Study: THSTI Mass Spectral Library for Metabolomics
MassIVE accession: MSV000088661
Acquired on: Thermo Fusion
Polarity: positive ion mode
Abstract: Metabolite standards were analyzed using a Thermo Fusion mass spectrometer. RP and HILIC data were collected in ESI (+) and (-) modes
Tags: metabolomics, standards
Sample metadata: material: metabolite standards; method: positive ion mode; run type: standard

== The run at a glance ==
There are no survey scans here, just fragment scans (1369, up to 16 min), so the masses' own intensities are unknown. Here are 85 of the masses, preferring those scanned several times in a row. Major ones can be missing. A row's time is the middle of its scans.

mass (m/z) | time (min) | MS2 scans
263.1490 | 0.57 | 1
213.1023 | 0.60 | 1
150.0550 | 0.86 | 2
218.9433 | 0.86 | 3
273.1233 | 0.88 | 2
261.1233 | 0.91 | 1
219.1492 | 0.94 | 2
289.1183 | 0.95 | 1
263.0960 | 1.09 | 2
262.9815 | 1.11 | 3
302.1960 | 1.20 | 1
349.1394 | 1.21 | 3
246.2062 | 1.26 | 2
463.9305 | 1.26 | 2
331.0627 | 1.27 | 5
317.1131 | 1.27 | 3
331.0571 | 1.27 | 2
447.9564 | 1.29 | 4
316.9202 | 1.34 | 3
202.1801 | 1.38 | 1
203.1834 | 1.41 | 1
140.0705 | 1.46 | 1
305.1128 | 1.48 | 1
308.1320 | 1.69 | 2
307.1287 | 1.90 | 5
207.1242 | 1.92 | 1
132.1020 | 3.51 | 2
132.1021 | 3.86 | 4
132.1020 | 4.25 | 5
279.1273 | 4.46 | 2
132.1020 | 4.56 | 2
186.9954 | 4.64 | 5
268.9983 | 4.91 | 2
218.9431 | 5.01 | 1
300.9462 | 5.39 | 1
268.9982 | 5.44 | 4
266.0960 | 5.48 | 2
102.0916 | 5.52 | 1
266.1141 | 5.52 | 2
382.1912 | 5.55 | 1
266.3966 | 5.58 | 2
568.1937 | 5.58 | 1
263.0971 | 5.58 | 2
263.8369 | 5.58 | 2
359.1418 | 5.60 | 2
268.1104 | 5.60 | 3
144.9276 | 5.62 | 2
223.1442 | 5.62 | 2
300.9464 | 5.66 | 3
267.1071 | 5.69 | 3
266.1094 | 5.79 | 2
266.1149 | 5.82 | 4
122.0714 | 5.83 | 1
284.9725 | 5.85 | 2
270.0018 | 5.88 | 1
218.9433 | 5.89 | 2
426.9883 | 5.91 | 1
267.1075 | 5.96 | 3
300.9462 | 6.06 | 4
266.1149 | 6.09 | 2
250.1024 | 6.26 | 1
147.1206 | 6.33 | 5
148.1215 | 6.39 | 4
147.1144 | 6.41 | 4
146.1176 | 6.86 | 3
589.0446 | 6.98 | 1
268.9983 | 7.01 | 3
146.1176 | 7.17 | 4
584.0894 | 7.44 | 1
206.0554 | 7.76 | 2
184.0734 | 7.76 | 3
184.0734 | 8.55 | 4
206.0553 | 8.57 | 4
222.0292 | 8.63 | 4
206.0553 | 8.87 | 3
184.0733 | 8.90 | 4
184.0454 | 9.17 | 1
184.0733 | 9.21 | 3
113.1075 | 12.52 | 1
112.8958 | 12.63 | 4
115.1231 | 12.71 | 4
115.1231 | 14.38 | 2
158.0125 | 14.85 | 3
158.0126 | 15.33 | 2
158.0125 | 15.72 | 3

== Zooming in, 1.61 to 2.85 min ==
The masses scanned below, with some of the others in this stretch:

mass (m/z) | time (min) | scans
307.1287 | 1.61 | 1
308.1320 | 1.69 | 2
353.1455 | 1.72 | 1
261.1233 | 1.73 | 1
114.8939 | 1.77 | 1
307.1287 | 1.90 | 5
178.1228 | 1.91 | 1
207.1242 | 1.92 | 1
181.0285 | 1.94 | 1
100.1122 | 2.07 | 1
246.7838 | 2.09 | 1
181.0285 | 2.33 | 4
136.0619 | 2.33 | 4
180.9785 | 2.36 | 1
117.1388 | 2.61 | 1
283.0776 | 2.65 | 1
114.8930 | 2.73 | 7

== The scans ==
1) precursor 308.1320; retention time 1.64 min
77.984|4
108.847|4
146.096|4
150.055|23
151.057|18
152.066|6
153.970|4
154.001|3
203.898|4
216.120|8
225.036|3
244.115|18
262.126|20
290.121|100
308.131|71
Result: Ion formula probably C15H19N2O5+. What was isolated is the M+1 isotope of that ion.

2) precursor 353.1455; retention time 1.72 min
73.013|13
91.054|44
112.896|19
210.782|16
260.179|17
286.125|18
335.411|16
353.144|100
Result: Ion formula probably C25H22P+.

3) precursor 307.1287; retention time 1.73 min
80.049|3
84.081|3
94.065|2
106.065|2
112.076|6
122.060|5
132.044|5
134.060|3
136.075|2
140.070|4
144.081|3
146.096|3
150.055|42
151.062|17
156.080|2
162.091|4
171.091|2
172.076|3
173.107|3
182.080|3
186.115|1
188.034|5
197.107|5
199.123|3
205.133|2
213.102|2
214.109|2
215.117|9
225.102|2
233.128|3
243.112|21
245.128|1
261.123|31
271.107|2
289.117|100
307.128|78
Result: Ion C15H19N2O5+, likely [M+H]+ of C15H18N2O5; structure open. Confidence 0.92.
Annotated peaks: 307.128 = C15H19N2O5+ (precursor); 261.123 = C14H17N2O3+ (CH2O2 lost); 243.112 = C14H15N2O2+ (CH2O2 + H2O lost); 215.117 = C13H15N2O+ (C2H4O4 lost); 197.107 = C13H13N2+; 188.034 = C10H6NO3+; 151.062 = C8H9NO2+•; 150.055 = C8H8NO2+; 132.044 = C8H6NO+; 122.060 = C7H8NO+; 112.076 = C6H10NO+
Possible structures for C15H18N2O5 [M+H]+ (probability): Cc1ncc(CO)c(Cc2ncc(CO)c(CO)c2O)c1O (in silico), p=11%; something else, p=89%

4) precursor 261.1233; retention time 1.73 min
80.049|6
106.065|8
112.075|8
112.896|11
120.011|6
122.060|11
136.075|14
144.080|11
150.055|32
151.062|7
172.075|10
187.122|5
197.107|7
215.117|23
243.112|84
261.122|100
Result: Ion C14H17N2O3+, likely [M+H]+ of C14H16N2O3; structure open. Confidence 0.75.
Annotated peaks: 261.122 = C14H17N2O3+ (precursor); 243.112 = C14H15N2O2+ (H2O lost); 215.117 = C13H15N2O+ (CH2O2 lost); 197.107 = C13H13N2+ (CH2O2 + H2O lost); 187.122 = C12H15N2+ (C2H2O3 lost); 172.075 = C11H10NO+ (C3H7NO2 lost); 150.055 = C8H8NO2+; 144.080 = C10H10N+; 136.075 = C8H10NO+; 122.060 = C7H8NO+; 112.075 = C6H10NO+; 106.065 = C7H8N+; 80.049 = C5H6N+

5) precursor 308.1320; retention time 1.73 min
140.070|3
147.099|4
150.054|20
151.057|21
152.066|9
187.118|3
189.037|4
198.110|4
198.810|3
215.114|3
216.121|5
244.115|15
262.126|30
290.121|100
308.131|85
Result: Ion formula C15H19N2O5+; adduct and structure open. What was isolated is the M+1 isotope of that ion.

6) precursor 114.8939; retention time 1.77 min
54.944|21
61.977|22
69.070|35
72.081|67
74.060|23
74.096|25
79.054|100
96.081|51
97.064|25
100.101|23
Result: Unassigned.

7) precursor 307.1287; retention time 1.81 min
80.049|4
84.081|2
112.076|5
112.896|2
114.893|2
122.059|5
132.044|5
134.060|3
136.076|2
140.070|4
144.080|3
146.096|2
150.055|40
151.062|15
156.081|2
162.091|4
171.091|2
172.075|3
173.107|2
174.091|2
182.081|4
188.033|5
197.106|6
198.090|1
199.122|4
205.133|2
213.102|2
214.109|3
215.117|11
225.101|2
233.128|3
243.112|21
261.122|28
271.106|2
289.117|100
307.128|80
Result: Ion C15H19N2O5+, likely [M+H]+ of C15H18N2O5; structure open.

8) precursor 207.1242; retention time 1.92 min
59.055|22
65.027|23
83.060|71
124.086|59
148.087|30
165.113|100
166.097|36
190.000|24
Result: Ion formula C10H15N4O+; adduct and structure open. Confidence 1.00.
Annotated peaks: 166.097 = C8H12N3O+ (C2H3N lost); 165.113 = C8H13N4+ (C2H2O lost); 148.087 = C8H10N3+ (C2H5NO lost); 124.086 = C6H10N3+ (C4H5NO lost); 83.060 = C4H7N2+

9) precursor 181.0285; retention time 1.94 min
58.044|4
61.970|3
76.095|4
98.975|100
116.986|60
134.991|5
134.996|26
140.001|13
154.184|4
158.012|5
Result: Reads as calcium adduct ion (CaC6H9N2O2+). Confidence 0.89.

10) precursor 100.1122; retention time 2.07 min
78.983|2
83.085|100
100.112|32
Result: Ion formula C6H14N+; adduct and structure open. This scan alone may not settle the call. Confidence 0.98.
Annotated peaks: 100.112 = C6H14N+ (precursor); 83.085 = C6H11+ (NH3 lost)

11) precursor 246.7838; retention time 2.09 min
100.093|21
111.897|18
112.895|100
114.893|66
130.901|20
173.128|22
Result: Likely inorganic or metal-containing ion. Confidence 0.65.

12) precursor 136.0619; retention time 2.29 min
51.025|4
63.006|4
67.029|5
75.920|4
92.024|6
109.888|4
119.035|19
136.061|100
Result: Losses from the precursor: NH3 to 119.035. Ranked ion formulas (unconfirmed): C5H6N5+ 0.95. Top candidate: [M+H]+ of C5H5N5. If C5H6N5+: peaks explained: 119.035 C5H3N4+, 92.024 C4H2N3+, 67.029 C3H3N2+.

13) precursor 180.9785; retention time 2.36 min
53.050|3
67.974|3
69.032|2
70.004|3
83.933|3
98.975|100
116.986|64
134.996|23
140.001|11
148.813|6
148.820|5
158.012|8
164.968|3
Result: Likely inorganic or metal-containing ion. Confidence 0.80.

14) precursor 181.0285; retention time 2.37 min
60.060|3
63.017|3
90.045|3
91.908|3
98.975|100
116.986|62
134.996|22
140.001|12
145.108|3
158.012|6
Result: Reads as calcium adduct ion (CaC6H9N2O2+). Confidence 0.89.

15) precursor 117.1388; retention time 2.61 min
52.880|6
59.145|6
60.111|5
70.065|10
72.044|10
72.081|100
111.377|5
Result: [M+H]+ of C6H16N2, probably Tetramethylethylenediamine, CN(C)CCN(C)C. Confidence 0.79. Likely class: Organonitrogen compounds.
Annotated peaks: 72.081 = C4H10N+ (C2H7N lost)
Possible structures for C6H16N2 [M+H]+ (probability): Tetramethylethylenediamine, CN(C)CCN(C)C, p=79%; N,N'-Diethylethylenediamine, CCNCCNCC, p=4%; something else, p=17%

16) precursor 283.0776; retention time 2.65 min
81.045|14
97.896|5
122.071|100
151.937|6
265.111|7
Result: Ion formula probably C12H16ClN4S+. Confidence 0.82.
Annotated peaks: 122.071 = C6H8N3+; 81.045 = C4H5N2+

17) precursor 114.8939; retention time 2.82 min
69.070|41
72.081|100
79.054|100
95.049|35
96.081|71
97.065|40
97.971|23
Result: No confident match or formula.

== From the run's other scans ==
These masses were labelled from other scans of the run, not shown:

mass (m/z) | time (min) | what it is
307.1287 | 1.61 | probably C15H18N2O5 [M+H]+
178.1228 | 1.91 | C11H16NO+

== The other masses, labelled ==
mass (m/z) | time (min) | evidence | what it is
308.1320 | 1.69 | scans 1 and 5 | perhaps an isotope peak of C15H19N2O5+
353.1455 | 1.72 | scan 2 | tentatively C25H22P+
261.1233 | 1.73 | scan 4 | probably C14H16N2O3 [M+H]+
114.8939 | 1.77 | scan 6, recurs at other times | unknown (perhaps background, or a peak's tail)
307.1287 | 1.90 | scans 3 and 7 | probably C15H18N2O5 [M+H]+
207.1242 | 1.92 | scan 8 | C10H15N4O+
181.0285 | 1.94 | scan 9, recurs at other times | probably a calcium adduct ion (perhaps background, or a peak's tail)
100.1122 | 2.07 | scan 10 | probably C6H14N+
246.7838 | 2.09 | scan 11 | probably an inorganic or metal-containing ion
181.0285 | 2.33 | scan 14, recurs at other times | probably a calcium adduct ion (perhaps background, or a peak's tail)
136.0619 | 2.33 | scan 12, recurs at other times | unknown (perhaps background, or a peak's tail)
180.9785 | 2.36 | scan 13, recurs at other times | probably an inorganic or metal-containing ion (perhaps background, or a peak's tail)
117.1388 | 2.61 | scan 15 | likely Tetramethylethylenediamine, C6H16N2 [M+H]+, usually a lab contaminant
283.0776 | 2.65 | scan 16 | tentatively C12H16ClN4S+
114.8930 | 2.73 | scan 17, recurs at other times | unknown (perhaps background, or a peak's tail)